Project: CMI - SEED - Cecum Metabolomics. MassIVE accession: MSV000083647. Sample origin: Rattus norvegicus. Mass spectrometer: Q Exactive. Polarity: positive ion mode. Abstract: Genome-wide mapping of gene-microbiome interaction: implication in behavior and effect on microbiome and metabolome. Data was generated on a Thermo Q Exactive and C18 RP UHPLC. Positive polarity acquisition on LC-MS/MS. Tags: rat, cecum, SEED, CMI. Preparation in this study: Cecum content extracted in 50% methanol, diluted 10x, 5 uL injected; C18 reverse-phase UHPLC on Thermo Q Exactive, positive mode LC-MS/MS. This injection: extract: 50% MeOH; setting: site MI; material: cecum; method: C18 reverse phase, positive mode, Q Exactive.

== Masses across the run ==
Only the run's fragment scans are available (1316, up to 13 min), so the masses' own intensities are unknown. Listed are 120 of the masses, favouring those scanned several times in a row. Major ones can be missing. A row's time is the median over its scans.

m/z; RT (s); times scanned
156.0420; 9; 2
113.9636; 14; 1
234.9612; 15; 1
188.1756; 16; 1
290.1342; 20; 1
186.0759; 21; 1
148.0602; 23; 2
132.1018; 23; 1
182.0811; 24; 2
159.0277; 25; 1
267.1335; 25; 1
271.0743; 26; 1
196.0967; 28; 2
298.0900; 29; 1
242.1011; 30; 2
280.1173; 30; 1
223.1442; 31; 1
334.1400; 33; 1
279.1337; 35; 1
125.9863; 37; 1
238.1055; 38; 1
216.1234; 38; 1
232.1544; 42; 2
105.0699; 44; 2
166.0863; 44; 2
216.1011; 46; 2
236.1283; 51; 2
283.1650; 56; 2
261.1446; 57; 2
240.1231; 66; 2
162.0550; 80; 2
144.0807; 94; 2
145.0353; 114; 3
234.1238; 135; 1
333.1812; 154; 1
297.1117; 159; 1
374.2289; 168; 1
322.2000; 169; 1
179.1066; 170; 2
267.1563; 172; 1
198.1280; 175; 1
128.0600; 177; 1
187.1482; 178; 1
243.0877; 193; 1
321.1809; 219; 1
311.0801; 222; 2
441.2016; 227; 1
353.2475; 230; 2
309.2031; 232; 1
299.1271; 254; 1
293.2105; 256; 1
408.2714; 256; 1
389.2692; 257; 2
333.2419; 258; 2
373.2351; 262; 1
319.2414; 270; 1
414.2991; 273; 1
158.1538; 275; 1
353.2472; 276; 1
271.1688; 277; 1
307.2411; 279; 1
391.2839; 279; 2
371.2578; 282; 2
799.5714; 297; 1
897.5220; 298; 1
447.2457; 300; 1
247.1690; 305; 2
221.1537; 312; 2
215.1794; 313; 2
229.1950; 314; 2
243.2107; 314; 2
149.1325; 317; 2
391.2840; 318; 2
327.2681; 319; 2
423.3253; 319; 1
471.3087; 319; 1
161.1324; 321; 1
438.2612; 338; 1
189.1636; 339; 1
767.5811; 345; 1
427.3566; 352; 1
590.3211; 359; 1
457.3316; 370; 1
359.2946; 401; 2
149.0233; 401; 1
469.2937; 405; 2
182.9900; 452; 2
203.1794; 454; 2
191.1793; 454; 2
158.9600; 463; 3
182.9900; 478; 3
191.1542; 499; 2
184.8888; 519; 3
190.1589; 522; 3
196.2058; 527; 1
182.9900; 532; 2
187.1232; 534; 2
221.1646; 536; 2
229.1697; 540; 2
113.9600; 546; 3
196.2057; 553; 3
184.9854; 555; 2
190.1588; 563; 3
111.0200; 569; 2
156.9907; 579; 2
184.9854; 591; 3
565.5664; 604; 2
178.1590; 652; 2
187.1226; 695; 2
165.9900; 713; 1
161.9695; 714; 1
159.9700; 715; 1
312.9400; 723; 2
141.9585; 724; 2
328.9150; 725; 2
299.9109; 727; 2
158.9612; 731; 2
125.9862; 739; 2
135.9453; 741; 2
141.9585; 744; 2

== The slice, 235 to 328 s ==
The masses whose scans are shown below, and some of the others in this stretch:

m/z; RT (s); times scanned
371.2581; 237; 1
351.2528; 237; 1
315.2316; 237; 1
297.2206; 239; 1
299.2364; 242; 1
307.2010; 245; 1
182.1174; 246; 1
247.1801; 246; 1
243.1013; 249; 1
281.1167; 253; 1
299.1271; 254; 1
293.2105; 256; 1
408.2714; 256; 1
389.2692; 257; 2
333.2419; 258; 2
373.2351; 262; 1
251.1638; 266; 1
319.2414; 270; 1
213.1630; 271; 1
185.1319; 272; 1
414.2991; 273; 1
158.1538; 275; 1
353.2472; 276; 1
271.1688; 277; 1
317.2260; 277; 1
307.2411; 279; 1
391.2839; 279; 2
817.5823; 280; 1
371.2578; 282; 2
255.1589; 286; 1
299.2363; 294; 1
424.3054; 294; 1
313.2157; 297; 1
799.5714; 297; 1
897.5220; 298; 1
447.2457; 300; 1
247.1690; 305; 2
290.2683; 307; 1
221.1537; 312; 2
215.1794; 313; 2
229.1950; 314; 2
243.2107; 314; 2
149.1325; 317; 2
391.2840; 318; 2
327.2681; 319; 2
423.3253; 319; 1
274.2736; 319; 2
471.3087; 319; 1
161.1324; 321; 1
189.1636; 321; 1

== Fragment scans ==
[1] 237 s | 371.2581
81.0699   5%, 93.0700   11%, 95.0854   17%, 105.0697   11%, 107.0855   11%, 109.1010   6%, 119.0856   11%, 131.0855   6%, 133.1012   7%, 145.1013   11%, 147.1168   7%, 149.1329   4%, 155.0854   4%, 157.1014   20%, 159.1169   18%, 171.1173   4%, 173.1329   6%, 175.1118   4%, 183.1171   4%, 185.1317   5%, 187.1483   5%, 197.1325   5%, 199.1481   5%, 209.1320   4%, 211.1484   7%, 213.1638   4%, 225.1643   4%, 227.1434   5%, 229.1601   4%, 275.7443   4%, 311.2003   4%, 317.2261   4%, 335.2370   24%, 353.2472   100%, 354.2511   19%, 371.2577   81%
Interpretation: The ion is C24H35O3+. Estimated probability 1.00. Class: Steroids and steroid derivatives.
Annotated peaks: 371.2577: C24H35O3+ precursor | 353.2472: C24H33O2+ (H2O lost) | 335.2370: C24H31O+ (2 H2O lost) | 317.2261: C24H29+ (3 H2O lost) | 311.2003: C21H27O2+ (C3H8O lost) | 227.1434: C16H19O+ | 225.1643: C17H21+ | 213.1638: C16H21+ | 211.1484: C16H19+ | 199.1481: C15H19+ | 197.1325: C15H17+ | 187.1483: C14H19+ | 185.1317: C14H17+ | 183.1171: C14H15+ | 173.1329: C13H17+ | 171.1173: C13H15+ | 159.1169: C12H15+ | 157.1014: C12H13+ | 147.1168: C11H15+ | 145.1013: C11H13+ | 133.1012: C10H13+ | 131.0855: C10H11+ | 119.0856: C9H11+ | 109.1010: C8H13+ | 107.0855: C8H11+ | 105.0697: C8H9+ | 95.0854: C7H11+ | 93.0700: C7H9+ | 81.0699: C6H9+

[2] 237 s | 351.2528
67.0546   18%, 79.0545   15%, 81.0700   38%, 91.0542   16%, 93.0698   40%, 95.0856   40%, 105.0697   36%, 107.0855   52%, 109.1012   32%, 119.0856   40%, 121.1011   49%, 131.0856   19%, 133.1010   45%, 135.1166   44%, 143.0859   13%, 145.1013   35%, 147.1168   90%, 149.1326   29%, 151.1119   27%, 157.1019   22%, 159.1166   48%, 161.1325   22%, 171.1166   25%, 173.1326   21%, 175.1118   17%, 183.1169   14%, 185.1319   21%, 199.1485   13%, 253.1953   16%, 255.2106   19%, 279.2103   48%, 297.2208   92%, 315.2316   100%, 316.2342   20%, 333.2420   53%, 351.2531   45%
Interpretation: C21H35O4+; most likely C21H34O4 as [M+H]+. No structure assigned. Estimated probability 0.95. Class: Steroids and steroid derivatives.
Annotated peaks: 351.2531: C21H35O4+ precursor | 333.2420: C21H33O3+ (H2O lost) | 315.2316: C21H31O2+ (2 H2O lost) | 297.2208: C21H29O+ (3 H2O lost) | 279.2103: C21H27+ | 255.2106: C19H27+ | 253.1953: C19H25+ | 185.1319: C14H17+ | 183.1169: C14H15+ | 175.1118: C12H15O+ | 173.1326: C13H17+ | 171.1166: C13H15+ | 161.1325: C12H17+ | 159.1166: C12H15+ | 157.1019: C12H13+ | 151.1119: C10H15O+ | 149.1326: C11H17+ | 147.1168: C11H15+ | 145.1013: C11H13+ | 143.0859: C11H11+ | 135.1166: C10H15+ | 133.1010: C10H13+ | 131.0856: C10H11+ | 121.1011: C9H13+ | 119.0856: C9H11+ | 109.1012: C8H13+ | 107.0855: C8H11+ | 105.0697: C8H9+ | 95.0856: C7H11+ | 93.0698: C7H9+ | 91.0542: C7H7+ | 81.0700: C6H9+ | 79.0545: C6H7+ | 67.0546: C5H7+
Possible structures for C21H34O4 [M+H]+ (probability): 0.30 3alpha,20alpha,21-Trihydroxy-5beta-pregnane-11-one, CC12CC(=O)C3C(CCC4CC(O)CCC43C)C1CCC2C(O)CO | 0.07 Pregnanetriolone, CC(O)C1(O)CCC2C3CCC4CC(O)CCC4(C)C3C(=O)CC21C | 0.63 other

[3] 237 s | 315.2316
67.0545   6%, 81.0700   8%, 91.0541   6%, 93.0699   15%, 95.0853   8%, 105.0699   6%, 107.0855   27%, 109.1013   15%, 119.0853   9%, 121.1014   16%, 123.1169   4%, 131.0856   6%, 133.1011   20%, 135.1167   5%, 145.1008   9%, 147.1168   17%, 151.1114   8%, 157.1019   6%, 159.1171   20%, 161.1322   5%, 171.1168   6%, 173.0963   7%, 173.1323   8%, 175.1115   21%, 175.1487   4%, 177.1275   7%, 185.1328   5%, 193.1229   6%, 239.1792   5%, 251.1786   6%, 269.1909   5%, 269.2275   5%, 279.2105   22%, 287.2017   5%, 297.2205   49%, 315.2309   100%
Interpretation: Appears at about the same time as scan 2, and the two masses fit one molecule, C21H34O4, as [M+H]+ there and [M+H-2H2O]+ here. That would make the ion C21H31O2+.
Annotated peaks: 315.2309: C21H31O2+ precursor | 297.2205: C21H29O+ (H2O lost) | 287.2017: C19H27O2+ (C2H4 lost) | 279.2105: C21H27+ (2 H2O lost) | 269.2275: C20H29+ (CH2O2 lost) | 269.1909: C19H25O+ (C2H6O lost) | 251.1786: C19H23+ | 239.1792: C18H23+ (C3H8O2 lost) | 193.1229: C12H17O2+ | 185.1328: C14H17+ | 177.1275: C12H17O+ | 175.1487: C13H19+ | 175.1115: C12H15O+ | 173.1323: C13H17+ | 173.0963: C12H13O+ | 171.1168: C13H15+ | 161.1322: C12H17+ | 159.1171: C12H15+ | 157.1019: C12H13+ | 151.1114: C10H15O+ | 147.1168: C11H15+ | 145.1008: C11H13+ | 135.1167: C10H15+ | 133.1011: C10H13+ | 131.0856: C10H11+ | 123.1169: C9H15+ | 121.1014: C9H13+ | 119.0853: C9H11+ | 109.1013: C8H13+ | 107.0855: C8H11+ | 105.0699: C8H9+ | 95.0853: C7H11+ | 93.0699: C7H9+ | 91.0541: C7H7+ | 81.0700: C6H9+ | 67.0545: C5H7+

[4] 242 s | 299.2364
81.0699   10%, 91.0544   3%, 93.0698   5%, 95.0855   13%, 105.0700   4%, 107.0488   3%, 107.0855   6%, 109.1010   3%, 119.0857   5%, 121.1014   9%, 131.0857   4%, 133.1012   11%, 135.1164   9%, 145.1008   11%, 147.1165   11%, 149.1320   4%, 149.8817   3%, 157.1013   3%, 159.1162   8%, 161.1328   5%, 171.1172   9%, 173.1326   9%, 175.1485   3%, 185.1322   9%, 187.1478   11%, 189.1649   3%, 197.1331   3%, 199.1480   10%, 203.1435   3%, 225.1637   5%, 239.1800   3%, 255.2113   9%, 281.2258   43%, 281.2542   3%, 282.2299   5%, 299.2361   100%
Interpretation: The ion is C21H31O+. Estimated probability 1.00. Class: Steroids and steroid derivatives.
Annotated peaks: 299.2361: C21H31O+ precursor | 281.2258: C21H29+ (H2O lost) | 255.2113: C19H27+ (C2H4O lost) | 239.1800: C18H23+ (C3H8O lost) | 225.1637: C17H21+ (C4H10O lost) | 203.1435: C14H19O+ (C7H12 lost) | 199.1480: C15H19+ | 197.1331: C15H17+ | 187.1478: C14H19+ | 185.1322: C14H17+ | 175.1485: C13H19+ | 173.1326: C13H17+ | 171.1172: C13H15+ | 161.1328: C12H17+ | 159.1162: C12H15+ | 157.1013: C12H13+ | 149.1320: C11H17+ | 147.1165: C11H15+ | 145.1008: C11H13+ | 135.1164: C10H15+ | 133.1012: C10H13+ | 131.0857: C10H11+ | 121.1014: C9H13+ | 119.0857: C9H11+ | 109.1010: C8H13+ | 107.0855: C8H11+ | 107.0488: C7H7O+ | 105.0700: C8H9+ | 95.0855: C7H11+ | 93.0698: C7H9+ | 91.0544: C7H7+ | 81.0699: C6H9+

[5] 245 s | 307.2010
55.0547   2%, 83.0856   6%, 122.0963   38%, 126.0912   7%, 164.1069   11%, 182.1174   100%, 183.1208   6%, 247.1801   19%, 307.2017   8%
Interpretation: Ion formula probably C17H27N2O3+. Estimated probability 0.51.
Annotated peaks: 307.2017: C17H27N2O3+ precursor | 247.1801: C15H23N2O+ (C2H4O2 lost) | 182.1174: C10H16NO2+ | 164.1069: C10H14NO+ | 126.0912: C7H12NO+ | 122.0963: C8H12N+ | 83.0856: C6H11+

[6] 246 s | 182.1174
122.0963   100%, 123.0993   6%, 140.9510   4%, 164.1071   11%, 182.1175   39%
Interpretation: The ion is C10H16NO2+. Estimated probability 1.00.
Annotated peaks: 182.1175: C10H16NO2+ precursor | 164.1071: C10H14NO+ (H2O lost) | 122.0963: C8H12N+ (C2H4O2 lost)

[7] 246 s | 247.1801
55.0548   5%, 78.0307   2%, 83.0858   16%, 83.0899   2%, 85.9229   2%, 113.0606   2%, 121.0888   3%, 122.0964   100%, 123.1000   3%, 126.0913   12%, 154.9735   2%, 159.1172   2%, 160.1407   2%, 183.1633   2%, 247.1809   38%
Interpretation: The ion is C15H23N2O+. Estimated probability 0.98.
Annotated peaks: 247.1809: C15H23N2O+ precursor | 126.0913: C7H12NO+ | 122.0964: C8H12N+ | 83.0858: C6H11+ | 55.0548: C4H7+

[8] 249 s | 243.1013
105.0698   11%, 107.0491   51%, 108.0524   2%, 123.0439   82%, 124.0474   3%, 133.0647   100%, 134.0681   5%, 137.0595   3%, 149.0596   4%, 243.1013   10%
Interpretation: Level 2: Equol | C15H14O3 | [M+H]+ | Oc1ccc(C2COc3cc(O)ccc3C2)cc1. Compound class: Isoflavonoids.
Annotated peaks: 243.1013: C15H15O3+ precursor | 149.0596: C9H9O2+ (piece *C1COc2cc(O)ccc2C1) | 137.0595: C8H9O2+ | 133.0647: C9H9O+ | 123.0439: C7H7O2+ | 107.0491: C7H7O+ hydroxybenzyl | 105.0698: C8H9+

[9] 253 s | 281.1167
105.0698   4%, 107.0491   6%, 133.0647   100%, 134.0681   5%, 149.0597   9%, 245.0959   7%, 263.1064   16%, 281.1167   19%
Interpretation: The ion is C18H17O3+. Estimated probability 0.98. Class: Furanoid lignans.
Annotated peaks: 281.1167: C18H17O3+ precursor | 263.1064: C18H15O2+ (H2O lost) | 245.0959: C18H13O+ (2 H2O lost) | 149.0597: C9H9O2+ | 133.0647: C9H9O+ | 107.0491: C7H7O+

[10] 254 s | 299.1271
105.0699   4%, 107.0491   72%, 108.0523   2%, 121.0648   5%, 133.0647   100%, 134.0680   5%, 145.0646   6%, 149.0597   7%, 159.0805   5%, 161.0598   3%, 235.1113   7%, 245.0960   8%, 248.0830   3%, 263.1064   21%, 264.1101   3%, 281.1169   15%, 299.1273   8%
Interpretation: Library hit: Enterolactone; C18H18O4; [M+H]+; O=C1OCC(Cc2cccc(O)c2)C1Cc1cccc(O)c1. No standard was run, so an isomer is possible. Class: Lignans, neolignans and related compounds / Furanoid lignans.
Annotated peaks: 299.1273: C18H19O4+ precursor | 281.1169: C18H17O3+ (H2O lost) | 263.1064: C18H15O2+ (2 H2O lost) | 245.0960: C18H13O+ (3 H2O lost) | 235.1113: C17H15O+ (CH2O2 + H2O lost) | 161.0598: C10H9O2+ | 159.0805: C11H11O+ | 149.0597: C9H9O2+ | 145.0646: C10H9O+ | 133.0647: C9H9O+ | 121.0648: C8H9O+ | 107.0491: C7H7O+ (piece *Cc1cccc(O)c1) | 105.0699: C8H9+

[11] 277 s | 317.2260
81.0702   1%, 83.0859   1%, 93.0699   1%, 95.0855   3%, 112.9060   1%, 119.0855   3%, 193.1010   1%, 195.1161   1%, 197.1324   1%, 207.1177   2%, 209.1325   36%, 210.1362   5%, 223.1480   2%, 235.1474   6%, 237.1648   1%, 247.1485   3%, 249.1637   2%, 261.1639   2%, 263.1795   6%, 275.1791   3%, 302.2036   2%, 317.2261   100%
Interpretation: Ion formula probably C24H29+. Estimated probability 0.52.
Annotated peaks: 317.2261: C24H29+ precursor | 275.1791: C21H23+ (C3H6 lost) | 263.1795: C20H23+ (C4H6 lost) | 261.1639: C20H21+ (C4H8 lost) | 249.1637: C19H21+ (C5H8 lost) | 247.1485: C19H19+ (C5H10 lost) | 235.1474: C18H19+ (C6H10 lost) | 223.1480: C17H19+ (C7H10 lost) | 209.1325: C16H17+ | 207.1177: C16H15+ | 119.0855: C9H11+ | 95.0855: C7H11+

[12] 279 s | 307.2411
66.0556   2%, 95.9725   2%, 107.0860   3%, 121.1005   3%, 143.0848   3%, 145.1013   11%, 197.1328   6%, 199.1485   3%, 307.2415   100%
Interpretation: Ion formula probably C23H31+. Estimated probability 0.50.
Annotated peaks: 307.2415: C23H31+ precursor | 199.1485: C15H19+ | 197.1328: C15H17+ | 145.1013: C11H13+ | 143.0848: C11H11+ | 121.1005: C9H13+ | 107.0860: C8H11+

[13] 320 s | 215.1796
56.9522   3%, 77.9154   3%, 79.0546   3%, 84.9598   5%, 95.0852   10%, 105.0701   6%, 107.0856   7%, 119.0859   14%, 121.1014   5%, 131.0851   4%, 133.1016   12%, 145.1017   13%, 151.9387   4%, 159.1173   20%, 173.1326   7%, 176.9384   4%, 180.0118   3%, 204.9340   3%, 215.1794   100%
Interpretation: The ion is C16H23+. Estimated probability 1.00.
Annotated peaks: 215.1794: C16H23+ precursor | 173.1326: C13H17+ (C3H6 lost) | 159.1173: C12H15+ (C4H8 lost) | 145.1017: C11H13+ (C5H10 lost) | 133.1016: C10H13+ (C6H10 lost) | 131.0851: C10H11+ (C6H12 lost) | 121.1014: C9H13+ (C7H10 lost) | 119.0859: C9H11+ (C7H12 lost) | 107.0856: C8H11+ | 105.0701: C8H9+ | 95.0852: C7H11+ | 79.0546: C6H7+

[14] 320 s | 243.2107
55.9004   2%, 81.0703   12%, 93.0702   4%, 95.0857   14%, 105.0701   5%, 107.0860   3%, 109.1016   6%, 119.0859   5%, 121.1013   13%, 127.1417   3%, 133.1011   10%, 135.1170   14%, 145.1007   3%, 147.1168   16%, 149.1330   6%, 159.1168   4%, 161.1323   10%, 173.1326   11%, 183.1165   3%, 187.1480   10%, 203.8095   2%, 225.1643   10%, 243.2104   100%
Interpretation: The ion is C18H27+. Estimated probability 1.00.
Annotated peaks: 243.2104: C18H27+ precursor | 187.1480: C14H19+ (C4H8 lost) | 173.1326: C13H17+ (C5H10 lost) | 161.1323: C12H17+ (C6H10 lost) | 159.1168: C12H15+ (C6H12 lost) | 149.1330: C11H17+ (C7H10 lost) | 147.1168: C11H15+ (C7H12 lost) | 145.1007: C11H13+ (C7H14 lost) | 135.1170: C10H15+ | 133.1011: C10H13+ | 121.1013: C9H13+ | 119.0859: C9H11+ | 109.1016: C8H13+ | 107.0860: C8H11+ | 105.0701: C8H9+ | 95.0857: C7H11+ | 93.0702: C7H9+ | 81.0703: C6H9+

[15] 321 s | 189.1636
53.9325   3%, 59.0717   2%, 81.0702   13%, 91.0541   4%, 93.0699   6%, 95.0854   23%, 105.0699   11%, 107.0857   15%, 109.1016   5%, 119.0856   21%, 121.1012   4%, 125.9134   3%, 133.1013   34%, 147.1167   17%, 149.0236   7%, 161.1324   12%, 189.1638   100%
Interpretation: The ion is C14H21+. Estimated probability 1.00.
Annotated peaks: 189.1638: C14H21+ precursor | 161.1324: C12H17+ (C2H4 lost) | 147.1167: C11H15+ (C3H6 lost) | 133.1013: C10H13+ (C4H8 lost) | 121.1012: C9H13+ (C5H8 lost) | 119.0856: C9H11+ (C5H10 lost) | 109.1016: C8H13+ (C6H8 lost) | 107.0857: C8H11+ (C6H10 lost) | 105.0699: C8H9+ (C6H12 lost) | 95.0854: C7H11+ (C7H10 lost) | 93.0699: C7H9+ (C7H12 lost) | 91.0541: C7H7+ (C7H14 lost) | 81.0702: C6H9+

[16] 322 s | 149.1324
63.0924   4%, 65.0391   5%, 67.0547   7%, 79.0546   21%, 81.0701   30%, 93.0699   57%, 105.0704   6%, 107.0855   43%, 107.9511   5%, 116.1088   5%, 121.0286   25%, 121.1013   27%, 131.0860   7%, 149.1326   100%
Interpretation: The ion is C11H17+. Estimated probability 1.00.
Annotated peaks: 149.1326: C11H17+ precursor | 121.1013: C9H13+ (C2H4 lost) | 107.0855: C8H11+ (C3H6 lost) | 105.0704: C8H9+ (C3H8 lost) | 93.0699: C7H9+ (C4H8 lost) | 81.0701: C6H9+ (C5H8 lost) | 79.0546: C6H7+ (C5H10 lost) | 67.0547: C5H7+ (C6H10 lost) | 65.0391: C5H5+ (C6H12 lost)

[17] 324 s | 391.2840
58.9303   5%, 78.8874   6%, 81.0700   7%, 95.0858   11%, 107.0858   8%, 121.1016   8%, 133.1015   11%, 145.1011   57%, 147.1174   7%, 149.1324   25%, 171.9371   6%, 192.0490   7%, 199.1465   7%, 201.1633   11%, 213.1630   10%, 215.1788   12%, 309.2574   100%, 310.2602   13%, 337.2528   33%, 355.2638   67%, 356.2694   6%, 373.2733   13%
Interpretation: Formula C24H38O4, ion [M+H]+. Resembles 12-Ketolithocholic acid (C12(C)C(=O)CC3C(CCC4CC(O)CCC43C)C1CCC2C(C)CCC(=O)O) but not peak for peak; possibly an isomer. Class: Lipids and lipid-like molecules / Steroids and steroid derivatives.
Annotated peaks: 373.2733: C24H37O3+ (H2O lost) | 355.2638: C24H35O2+ (2 H2O lost) | 337.2528: C24H33O+ (3 H2O lost) | 309.2574: C23H33+ | 215.1788: C16H23+ | 213.1630: C16H21+ | 201.1633: C15H21+ | 149.1324: C11H17+ | 147.1174: C11H15+ | 145.1011: C11H13+ | 133.1015: C10H13+ | 121.1016: C9H13+ | 107.0858: C8H11+ | 95.0858: C7H11+ | 81.0700: C6H9+

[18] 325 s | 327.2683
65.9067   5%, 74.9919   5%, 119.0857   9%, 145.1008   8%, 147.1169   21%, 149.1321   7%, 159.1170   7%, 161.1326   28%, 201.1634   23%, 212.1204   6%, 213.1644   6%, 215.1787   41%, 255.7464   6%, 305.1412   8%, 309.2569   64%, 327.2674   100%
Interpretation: The ion is C23H35O+. Estimated probability 0.98. Class: Steroids and steroid derivatives.
Annotated peaks: 327.2674: C23H35O+ precursor | 309.2569: C23H33+ (H2O lost) | 215.1787: C16H23+ | 213.1644: C16H21+ | 201.1634: C15H21+ | 161.1326: C12H17+ | 159.1170: C12H15+ | 149.1321: C11H17+ | 147.1169: C11H15+ | 145.1008: C11H13+ | 119.0857: C9H11+

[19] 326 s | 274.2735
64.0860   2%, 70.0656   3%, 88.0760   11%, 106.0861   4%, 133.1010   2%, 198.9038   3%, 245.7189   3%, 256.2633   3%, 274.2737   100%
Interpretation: The ion is C16H36NO2+. Estimated probability 1.00.
Annotated peaks: 274.2737: C16H36NO2+ precursor | 256.2633: C16H34NO+ (H2O lost) | 106.0861: C4H12NO2+ | 88.0760: C4H10NO+ | 70.0656: C4H8N+

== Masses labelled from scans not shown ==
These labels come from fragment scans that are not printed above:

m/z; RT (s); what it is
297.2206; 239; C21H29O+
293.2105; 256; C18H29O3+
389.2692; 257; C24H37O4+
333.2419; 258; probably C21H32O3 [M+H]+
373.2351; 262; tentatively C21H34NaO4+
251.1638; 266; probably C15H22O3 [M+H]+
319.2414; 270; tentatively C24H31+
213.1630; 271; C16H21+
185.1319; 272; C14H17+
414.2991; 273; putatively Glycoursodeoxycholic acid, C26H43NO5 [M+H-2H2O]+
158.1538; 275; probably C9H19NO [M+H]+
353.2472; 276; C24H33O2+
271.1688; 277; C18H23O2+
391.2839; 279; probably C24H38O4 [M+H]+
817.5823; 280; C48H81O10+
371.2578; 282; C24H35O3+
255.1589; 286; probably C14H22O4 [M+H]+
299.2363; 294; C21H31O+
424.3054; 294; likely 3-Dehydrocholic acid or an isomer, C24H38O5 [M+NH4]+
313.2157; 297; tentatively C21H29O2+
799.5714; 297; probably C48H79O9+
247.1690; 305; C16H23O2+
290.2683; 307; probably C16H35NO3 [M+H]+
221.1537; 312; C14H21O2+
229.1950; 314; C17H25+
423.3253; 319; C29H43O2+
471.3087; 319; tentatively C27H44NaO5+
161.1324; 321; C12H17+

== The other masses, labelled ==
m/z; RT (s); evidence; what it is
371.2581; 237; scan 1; C24H35O3+
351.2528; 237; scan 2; probably C21H34O4 [M+H]+
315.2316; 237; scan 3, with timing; probably [M+H-2H2O]+ of the molecule that gives 351.2528 (C21H34O4)
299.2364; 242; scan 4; C21H31O+
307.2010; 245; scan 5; tentatively C17H27N2O3+
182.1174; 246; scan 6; C10H16NO2+
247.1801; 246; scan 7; C15H23N2O+
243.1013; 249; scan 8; putatively Equol, C15H14O3 [M+H]+
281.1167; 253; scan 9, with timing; probably [M+H-H2O]+ of the molecule that gives 299.1271 (putatively Enterolactone)
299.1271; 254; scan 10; putatively Enterolactone, C18H18O4 [M+H]+
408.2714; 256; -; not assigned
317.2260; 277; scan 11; tentatively C24H29+
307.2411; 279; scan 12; tentatively C23H31+
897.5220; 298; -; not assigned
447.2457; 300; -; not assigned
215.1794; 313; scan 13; C16H23+
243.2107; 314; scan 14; C18H27+
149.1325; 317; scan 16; C11H17+
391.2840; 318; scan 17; tentatively 12-Ketolithocholic acid or an isomer, C24H38O4 [M+H]+
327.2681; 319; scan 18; C23H35O+
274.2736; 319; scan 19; C16H36NO2+
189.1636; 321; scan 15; C14H21+

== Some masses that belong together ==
- At 237 s, 2 masses probably come from one molecule, C21H34O4: 351.2528 [M+H]+ and 315.2316 [M+H-2H2O]+.
- At 254 s, 2 masses probably come from one molecule, putatively Enterolactone (C18H18O4): 299.1271 [M+H]+ and 281.1167 [M+H-H2O]+.